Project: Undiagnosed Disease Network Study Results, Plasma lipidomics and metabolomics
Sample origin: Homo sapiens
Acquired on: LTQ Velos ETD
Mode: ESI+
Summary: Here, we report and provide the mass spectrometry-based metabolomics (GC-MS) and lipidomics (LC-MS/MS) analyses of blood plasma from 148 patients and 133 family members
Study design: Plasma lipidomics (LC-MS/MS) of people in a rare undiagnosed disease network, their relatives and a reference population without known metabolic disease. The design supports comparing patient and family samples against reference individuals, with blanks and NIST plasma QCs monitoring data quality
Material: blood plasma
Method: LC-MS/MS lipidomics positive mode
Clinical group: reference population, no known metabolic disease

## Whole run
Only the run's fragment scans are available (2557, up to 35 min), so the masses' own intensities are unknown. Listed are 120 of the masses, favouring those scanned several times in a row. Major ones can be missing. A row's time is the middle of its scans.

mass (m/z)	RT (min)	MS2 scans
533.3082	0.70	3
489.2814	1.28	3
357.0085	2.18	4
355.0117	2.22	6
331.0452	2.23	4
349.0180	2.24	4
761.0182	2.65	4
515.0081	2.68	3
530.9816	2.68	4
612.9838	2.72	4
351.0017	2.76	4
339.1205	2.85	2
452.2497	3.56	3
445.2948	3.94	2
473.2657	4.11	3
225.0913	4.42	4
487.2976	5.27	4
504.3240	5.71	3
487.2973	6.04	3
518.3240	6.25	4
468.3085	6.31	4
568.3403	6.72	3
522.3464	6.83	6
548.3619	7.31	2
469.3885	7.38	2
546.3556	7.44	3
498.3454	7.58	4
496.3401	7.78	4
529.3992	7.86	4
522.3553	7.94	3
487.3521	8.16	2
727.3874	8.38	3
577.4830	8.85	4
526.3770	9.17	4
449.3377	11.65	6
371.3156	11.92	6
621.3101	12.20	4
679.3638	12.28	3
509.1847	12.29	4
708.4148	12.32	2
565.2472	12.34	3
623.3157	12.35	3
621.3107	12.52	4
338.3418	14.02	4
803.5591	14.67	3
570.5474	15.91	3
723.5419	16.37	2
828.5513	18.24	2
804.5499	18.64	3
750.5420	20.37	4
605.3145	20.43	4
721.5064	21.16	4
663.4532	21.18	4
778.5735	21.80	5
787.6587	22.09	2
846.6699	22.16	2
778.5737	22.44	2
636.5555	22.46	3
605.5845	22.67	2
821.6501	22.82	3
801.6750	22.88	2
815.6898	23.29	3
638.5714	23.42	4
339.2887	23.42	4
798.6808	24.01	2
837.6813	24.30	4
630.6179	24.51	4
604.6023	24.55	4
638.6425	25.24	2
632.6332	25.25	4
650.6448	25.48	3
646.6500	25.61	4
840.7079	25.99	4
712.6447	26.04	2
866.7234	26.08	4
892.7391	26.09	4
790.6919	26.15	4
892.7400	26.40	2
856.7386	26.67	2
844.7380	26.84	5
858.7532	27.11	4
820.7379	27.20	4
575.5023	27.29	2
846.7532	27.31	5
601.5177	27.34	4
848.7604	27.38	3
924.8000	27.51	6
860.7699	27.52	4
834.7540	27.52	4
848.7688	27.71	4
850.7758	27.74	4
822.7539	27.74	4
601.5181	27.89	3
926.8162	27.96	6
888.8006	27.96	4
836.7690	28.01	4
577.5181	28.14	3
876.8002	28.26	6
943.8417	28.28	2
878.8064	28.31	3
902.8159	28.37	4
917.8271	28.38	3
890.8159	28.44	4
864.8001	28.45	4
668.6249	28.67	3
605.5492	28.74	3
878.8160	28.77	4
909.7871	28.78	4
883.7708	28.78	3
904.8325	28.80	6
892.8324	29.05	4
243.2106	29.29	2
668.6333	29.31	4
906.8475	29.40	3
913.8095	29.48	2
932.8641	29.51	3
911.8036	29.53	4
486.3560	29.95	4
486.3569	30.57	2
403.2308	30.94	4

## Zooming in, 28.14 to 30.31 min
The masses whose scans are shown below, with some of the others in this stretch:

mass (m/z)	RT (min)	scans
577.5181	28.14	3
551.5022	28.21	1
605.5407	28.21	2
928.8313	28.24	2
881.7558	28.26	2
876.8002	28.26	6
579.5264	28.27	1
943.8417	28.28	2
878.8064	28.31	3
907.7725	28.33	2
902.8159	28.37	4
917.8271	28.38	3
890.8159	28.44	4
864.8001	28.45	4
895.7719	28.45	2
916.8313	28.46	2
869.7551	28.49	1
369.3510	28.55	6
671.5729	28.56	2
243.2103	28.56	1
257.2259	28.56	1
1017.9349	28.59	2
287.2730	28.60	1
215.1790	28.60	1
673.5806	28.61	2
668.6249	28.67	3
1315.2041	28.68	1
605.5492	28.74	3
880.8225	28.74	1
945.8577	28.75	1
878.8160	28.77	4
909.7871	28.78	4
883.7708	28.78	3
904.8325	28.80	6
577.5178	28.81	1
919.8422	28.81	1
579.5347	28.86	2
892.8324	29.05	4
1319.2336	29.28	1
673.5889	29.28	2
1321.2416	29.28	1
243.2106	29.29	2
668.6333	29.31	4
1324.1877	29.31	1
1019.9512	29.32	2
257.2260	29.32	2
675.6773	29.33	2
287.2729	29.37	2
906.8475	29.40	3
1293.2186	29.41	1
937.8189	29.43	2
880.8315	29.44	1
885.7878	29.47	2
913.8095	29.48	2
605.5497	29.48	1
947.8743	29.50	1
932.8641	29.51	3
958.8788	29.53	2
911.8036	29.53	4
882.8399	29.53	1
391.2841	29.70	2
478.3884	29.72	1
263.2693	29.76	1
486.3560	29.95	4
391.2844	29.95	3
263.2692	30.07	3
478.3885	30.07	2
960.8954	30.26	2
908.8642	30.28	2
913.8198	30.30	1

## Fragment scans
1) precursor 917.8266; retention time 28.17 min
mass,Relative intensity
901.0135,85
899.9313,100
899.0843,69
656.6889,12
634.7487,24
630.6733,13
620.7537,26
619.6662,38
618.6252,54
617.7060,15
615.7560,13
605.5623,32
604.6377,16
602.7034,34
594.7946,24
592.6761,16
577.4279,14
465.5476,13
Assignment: Tentative composition C57H109N2O6+. Another ion of the same compound would help confirm this.

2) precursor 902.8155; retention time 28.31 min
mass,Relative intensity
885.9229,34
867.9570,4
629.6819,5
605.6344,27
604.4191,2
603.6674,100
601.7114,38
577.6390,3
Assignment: Tentative composition C57H108NO6+.

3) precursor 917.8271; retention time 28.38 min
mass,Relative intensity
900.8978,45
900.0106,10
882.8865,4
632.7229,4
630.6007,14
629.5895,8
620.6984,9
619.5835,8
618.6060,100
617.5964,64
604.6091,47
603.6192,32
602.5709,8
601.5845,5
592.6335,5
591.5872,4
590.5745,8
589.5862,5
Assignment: Tentative composition C57H109N2O6+. Another ion of the same compound would help confirm this.
Peaks:
630.6007 C38H80NO5+
629.5895 C42H77O3+
617.5964 C40H77N2O2+
603.6192 C40H79N2O+
602.5709 C36H76NO5+

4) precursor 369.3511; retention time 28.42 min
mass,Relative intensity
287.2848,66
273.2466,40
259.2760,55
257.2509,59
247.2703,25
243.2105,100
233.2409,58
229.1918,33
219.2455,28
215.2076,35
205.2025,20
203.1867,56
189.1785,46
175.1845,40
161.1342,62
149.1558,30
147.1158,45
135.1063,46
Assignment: Tentative composition C27H45+. Some main peaks are unassigned, so the spectrum may be mixed.

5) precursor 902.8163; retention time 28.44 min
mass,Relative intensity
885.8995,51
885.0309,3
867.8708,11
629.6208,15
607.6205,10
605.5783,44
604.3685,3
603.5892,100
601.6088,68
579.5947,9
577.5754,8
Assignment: Ion formula C57H108NO6+; adduct and structure open.

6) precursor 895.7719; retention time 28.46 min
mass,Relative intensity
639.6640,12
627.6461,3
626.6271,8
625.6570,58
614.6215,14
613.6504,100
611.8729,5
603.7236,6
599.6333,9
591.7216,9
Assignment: Ion formula C56H104NaO6+; adduct and structure open. A better scan would help confirm this.

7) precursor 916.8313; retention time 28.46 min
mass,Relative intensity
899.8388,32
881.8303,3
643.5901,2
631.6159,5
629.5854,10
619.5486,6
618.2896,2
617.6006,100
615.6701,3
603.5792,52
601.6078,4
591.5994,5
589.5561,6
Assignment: Tentative composition C58H110NO6+.

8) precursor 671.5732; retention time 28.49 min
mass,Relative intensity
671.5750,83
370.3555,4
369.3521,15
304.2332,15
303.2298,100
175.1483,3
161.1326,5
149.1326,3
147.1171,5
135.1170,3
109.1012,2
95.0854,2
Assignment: Tentatively the lipid CE 18:2 (C45H76O2, [M+Na]+).
Peaks:
671.5750 precursor
369.3521 C27H45+
303.2298 C18H32NaO2+
161.1326 C12H17+
147.1171 C11H15+

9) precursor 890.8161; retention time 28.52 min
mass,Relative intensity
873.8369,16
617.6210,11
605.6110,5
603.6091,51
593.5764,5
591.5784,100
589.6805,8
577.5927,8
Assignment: Tentative composition C56H108NO6+.

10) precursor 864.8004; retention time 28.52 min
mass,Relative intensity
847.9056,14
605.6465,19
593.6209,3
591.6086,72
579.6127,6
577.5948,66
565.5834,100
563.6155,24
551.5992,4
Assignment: Tentative composition C54H106NO6+.

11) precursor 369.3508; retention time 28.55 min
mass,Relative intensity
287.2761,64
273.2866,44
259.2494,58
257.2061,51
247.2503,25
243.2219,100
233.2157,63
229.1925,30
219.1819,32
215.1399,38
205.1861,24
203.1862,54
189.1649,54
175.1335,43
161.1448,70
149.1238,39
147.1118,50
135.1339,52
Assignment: Ion formula C27H45+; adduct and structure open. A better scan would help confirm this. Some main peaks are unassigned, so the spectrum may be mixed.

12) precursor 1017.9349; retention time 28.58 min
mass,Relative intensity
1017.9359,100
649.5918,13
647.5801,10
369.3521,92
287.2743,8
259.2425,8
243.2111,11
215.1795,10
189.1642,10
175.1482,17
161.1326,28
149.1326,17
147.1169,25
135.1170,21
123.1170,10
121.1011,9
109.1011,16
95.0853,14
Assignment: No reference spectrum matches. No formula scored well. Fragments with one fitting formula: 161.1326 C12H17+, 149.1326 C11H17+, 147.1169 C11H15+, 135.1170 C10H15+, 123.1170 C9H15+, 121.1011 C9H13+, 109.1011 C8H13+, 95.0853 C7H11+.

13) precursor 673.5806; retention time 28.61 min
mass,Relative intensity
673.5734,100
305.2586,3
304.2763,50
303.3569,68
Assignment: Ion formula C45H76NaO2+; adduct and structure open. The selected precursor is its M+2 isotope peak.

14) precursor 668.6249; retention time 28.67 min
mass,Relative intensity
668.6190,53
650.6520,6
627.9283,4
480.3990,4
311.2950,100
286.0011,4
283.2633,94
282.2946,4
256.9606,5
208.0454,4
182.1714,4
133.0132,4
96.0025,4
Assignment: Tentatively the lipid CE 18:2 (C45H76O2, [M+NH4]+). The selected precursor is its M+2 isotope peak.

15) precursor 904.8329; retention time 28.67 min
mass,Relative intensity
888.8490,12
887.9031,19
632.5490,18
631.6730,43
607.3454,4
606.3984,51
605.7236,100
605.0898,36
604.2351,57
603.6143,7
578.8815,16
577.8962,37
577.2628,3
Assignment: Ion formula C57H110NO6+; adduct and structure open. A better scan would help confirm this. Some main peaks are unassigned, so the spectrum may be mixed.

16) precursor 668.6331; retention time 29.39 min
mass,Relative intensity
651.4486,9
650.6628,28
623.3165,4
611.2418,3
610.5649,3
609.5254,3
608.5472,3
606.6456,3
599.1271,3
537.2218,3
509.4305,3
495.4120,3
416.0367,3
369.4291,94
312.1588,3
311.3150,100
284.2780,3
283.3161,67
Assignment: Ion formula C45H82NO2+; adduct and structure open. A better scan would help confirm this. Some main peaks are unassigned, so the spectrum may be mixed.

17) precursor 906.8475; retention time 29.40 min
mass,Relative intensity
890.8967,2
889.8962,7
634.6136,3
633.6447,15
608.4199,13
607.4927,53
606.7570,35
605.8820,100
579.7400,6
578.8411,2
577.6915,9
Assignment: Tentative composition C57H112NO6+. Some main peaks are unassigned, so the spectrum may be mixed.

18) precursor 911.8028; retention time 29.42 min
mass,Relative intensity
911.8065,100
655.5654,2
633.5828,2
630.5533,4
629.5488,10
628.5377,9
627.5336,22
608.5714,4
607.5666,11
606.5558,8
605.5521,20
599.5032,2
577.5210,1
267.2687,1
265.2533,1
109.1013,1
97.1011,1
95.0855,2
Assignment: Ion C57H108NaO6+, likely [M+Na]+ of C57H108O6; structure open. Class: Glycerolipids.
Peaks:
911.8065 precursor
655.5654 C41H76NaO4+
633.5828 C41H77O4+
627.5336 C39H72NaO4+
607.5666 C39H75O4+
605.5521 C39H73O4+
599.5032 C37H68NaO4+
577.5210 C37H69O4+
267.2687 C18H35O+
265.2533 C18H33O+
109.1013 C8H13+
97.1011 C7H13+
95.0855 C7H11+

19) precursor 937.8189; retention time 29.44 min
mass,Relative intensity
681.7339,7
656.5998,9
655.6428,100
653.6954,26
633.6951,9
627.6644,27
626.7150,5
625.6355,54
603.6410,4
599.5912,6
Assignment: Ion formula C59H110NaO6+; adduct and structure open. A better scan would help confirm this.

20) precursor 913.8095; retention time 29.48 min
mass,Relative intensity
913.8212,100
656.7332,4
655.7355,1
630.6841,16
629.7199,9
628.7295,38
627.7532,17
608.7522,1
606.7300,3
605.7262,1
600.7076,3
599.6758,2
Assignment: Tentative composition C57H108NaO6+. The selected precursor is its M+2 isotope peak.

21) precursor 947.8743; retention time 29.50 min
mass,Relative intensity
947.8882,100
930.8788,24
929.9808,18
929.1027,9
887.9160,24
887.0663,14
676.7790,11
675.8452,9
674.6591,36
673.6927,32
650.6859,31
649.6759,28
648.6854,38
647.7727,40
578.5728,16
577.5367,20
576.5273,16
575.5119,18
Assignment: Tentative composition C59H115N2O6+. A better scan would help confirm this.

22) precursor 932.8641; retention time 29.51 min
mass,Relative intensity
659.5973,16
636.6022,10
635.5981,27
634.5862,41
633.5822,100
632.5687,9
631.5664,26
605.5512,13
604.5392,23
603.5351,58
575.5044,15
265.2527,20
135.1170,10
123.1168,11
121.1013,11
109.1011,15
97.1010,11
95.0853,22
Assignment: triacylglycerol; TG 56:2; C59H110O6; [M+NH4]+.
Peaks:
659.5973 C43H79O4+
635.5981 C41H79O4+
633.5822 C41H77O4+
631.5664 C41H75O4+
605.5512 C39H73O4+
603.5351 C39H71O4+
575.5044 C37H67O4+
265.2527 C18H33O+
135.1170 C10H15+
123.1168 C9H15+
121.1013 C9H13+
109.1011 C8H13+
97.1010 C7H13+
95.0853 C7H11+

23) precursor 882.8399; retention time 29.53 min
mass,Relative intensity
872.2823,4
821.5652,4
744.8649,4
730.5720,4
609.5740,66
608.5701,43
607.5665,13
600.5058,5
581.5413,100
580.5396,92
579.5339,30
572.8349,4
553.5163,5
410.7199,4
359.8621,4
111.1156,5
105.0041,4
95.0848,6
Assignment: Tentative composition C55H110NO6+. The selected precursor is its M+2 isotope peak.

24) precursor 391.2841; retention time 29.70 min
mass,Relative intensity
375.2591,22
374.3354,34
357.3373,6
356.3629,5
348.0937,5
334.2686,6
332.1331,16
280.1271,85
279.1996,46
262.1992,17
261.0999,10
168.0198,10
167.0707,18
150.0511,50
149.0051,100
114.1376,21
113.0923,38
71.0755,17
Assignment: Tentative composition C24H39O4+. Some main peaks are unassigned, so the spectrum may be mixed.

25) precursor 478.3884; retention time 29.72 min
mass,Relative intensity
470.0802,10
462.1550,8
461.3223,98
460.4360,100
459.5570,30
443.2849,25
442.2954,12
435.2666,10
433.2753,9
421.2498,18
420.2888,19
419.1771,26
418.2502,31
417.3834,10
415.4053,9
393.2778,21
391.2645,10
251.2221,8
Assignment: Tentative composition C29H52NO4+. A better scan would help confirm this.

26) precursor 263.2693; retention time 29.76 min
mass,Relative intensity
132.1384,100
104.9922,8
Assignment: Tentative composition C14H35N2O2+.
Peaks:
132.1384 C7H18NO+ (loss of C7H17NO)

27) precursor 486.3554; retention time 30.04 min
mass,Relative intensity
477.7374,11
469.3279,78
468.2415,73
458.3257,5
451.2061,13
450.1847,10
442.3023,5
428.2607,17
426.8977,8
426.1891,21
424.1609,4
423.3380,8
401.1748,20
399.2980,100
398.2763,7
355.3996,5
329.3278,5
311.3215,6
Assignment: Tentative composition C30H48NO4+. A better scan would help confirm this.

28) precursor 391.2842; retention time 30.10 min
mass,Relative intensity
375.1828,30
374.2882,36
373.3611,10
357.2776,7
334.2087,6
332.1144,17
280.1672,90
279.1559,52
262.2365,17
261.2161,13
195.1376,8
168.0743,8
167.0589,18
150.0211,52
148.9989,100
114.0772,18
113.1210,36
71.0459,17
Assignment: Ion C24H39O4+, likely [M+H]+ of C24H38O4; structure open. Some main peaks are unassigned, so the spectrum may be mixed.

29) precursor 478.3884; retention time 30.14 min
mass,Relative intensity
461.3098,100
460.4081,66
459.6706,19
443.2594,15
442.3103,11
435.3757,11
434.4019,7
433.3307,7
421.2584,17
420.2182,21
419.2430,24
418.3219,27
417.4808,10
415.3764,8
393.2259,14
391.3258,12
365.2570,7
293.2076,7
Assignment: Tentative composition C29H52NO4+.

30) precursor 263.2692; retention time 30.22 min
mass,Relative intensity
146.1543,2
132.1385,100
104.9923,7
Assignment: Tentative composition C14H35N2O2+.
Peaks:
132.1385 C7H18NO+ (loss of C7H17NO)

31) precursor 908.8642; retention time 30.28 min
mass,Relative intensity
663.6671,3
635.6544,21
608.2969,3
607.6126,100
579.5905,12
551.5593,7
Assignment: Ion formula C57H114NO6+; adduct and structure open.

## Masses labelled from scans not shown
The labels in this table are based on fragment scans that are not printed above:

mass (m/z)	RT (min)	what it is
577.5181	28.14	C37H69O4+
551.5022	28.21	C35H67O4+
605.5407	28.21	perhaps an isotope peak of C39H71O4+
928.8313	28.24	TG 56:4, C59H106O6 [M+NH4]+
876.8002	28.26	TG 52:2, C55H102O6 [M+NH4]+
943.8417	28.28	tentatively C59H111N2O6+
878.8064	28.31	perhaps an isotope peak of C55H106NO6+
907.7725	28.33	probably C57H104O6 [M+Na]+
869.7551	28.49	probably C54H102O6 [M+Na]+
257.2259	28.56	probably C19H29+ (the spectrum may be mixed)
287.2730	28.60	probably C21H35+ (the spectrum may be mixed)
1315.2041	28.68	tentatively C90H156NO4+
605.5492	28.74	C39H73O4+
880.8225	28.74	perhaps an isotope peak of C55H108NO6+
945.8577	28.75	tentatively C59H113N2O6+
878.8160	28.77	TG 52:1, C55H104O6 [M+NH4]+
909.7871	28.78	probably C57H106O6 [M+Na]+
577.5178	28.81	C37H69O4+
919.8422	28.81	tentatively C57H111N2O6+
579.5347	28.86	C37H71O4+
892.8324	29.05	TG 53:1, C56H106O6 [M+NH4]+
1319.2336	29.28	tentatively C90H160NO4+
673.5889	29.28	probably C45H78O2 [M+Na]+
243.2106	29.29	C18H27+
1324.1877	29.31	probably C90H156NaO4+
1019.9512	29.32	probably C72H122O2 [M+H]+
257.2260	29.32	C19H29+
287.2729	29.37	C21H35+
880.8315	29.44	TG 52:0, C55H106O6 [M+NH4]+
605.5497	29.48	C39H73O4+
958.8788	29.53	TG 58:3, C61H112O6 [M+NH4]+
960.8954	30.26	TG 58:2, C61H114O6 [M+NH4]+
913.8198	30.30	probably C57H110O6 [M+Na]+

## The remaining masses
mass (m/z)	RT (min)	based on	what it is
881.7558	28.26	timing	probably [M+Na]+ of the molecule that gives 876.8002 (TG 52:2)
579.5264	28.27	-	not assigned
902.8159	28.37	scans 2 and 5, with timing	probably [M+NH4]+ of the molecule that gives 907.7725 (C57H104O6)
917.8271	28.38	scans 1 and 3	tentatively C57H109N2O6+
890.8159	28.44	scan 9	tentatively C56H108NO6+
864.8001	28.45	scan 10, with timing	probably [M+NH4]+ of the molecule that gives 869.7551 (C54H102O6)
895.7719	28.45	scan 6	probably C56H104NaO6+
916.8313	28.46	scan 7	tentatively C58H110NO6+
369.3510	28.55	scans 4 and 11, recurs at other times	tentatively C27H45+ (the spectrum may be mixed) (perhaps background, or a peak's tail)
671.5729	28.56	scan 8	tentatively CE 18:2, C45H76O2 [M+Na]+
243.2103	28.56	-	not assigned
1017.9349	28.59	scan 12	not assigned
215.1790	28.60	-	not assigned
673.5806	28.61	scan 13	perhaps an isotope peak of C45H76NaO2+
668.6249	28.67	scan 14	perhaps an isotope peak of C45H80NO2+
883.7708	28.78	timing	probably [M+Na]+ of the molecule that gives 878.8160 (TG 52:1)
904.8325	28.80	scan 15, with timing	probably [M+NH4]+ of the molecule that gives 909.7871 (C57H106O6)
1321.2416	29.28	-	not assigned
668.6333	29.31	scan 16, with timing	probably [M+NH4]+ of the molecule that gives 673.5889 (C45H78O2)
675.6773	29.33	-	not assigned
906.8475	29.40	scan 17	tentatively C57H112NO6+ (the spectrum may be mixed)
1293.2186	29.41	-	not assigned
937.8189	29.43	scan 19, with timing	probably [M+Na]+ of the molecule that gives 932.8641 (TG 56:2)
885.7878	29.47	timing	probably [M+Na]+ of the molecule that gives 880.8315 (TG 52:0)
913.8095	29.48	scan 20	perhaps an isotope peak of C57H108NaO6+
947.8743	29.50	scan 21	tentatively C59H115N2O6+
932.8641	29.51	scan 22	TG 56:2, C59H110O6 [M+NH4]+
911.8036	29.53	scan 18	probably C57H108O6 [M+Na]+
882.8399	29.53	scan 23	perhaps an isotope peak of C55H110NO6+
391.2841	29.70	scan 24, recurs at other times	tentatively C24H39O4+ (the spectrum may be mixed) (perhaps background, or a peak's tail)
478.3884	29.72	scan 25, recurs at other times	tentatively C29H52NO4+ (perhaps background, or a peak's tail)
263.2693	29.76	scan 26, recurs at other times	tentatively C14H35N2O2+ (perhaps background, or a peak's tail)
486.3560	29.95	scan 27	tentatively C30H48NO4+
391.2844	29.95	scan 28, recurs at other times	probably C24H38O4 [M+H]+ (the spectrum may be mixed) (perhaps background, or a peak's tail)
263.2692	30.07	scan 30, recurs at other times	tentatively C14H35N2O2+ (perhaps background, or a peak's tail)
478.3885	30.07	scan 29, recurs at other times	tentatively C29H52NO4+ (perhaps background, or a peak's tail)
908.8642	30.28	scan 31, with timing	probably [M+NH4]+ of the molecule that gives 913.8198 (C57H110O6)

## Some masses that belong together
- At 28.26 min, 2 masses probably come from one molecule, TG 52:2 (C55H102O6): 876.8002 [M+NH4]+ and 881.7558 [M+Na]+.
- At 28.33 min, 2 masses probably come from one molecule, C57H104O6: 907.7725 [M+Na]+ and 902.8159 [M+NH4]+.
- At 28.49 min, 2 masses probably come from one molecule, C54H102O6: 869.7551 [M+Na]+ and 864.8001 [M+NH4]+.
- At 28.77 min, 2 masses probably come from one molecule, TG 52:1 (C55H104O6): 878.8160 [M+NH4]+ and 883.7708 [M+Na]+.
- At 28.78 min, 2 masses probably come from one molecule, C57H106O6: 909.7871 [M+Na]+ and 904.8325 [M+NH4]+.
- At 29.28 min, 2 masses probably come from one molecule, C45H78O2: 673.5889 [M+Na]+ and 668.6333 [M+NH4]+.
- At 29.44 min, 2 masses probably come from one molecule, TG 52:0 (C55H106O6): 880.8315 [M+NH4]+ and 885.7878 [M+Na]+.
- At 29.51 min, 2 masses probably come from one molecule, TG 56:2 (C59H110O6): 932.8641 [M+NH4]+ and 937.8189 [M+Na]+.
- At 30.30 min, 2 masses probably come from one molecule, C57H110O6: 913.8198 [M+Na]+ and 908.8642 [M+NH4]+.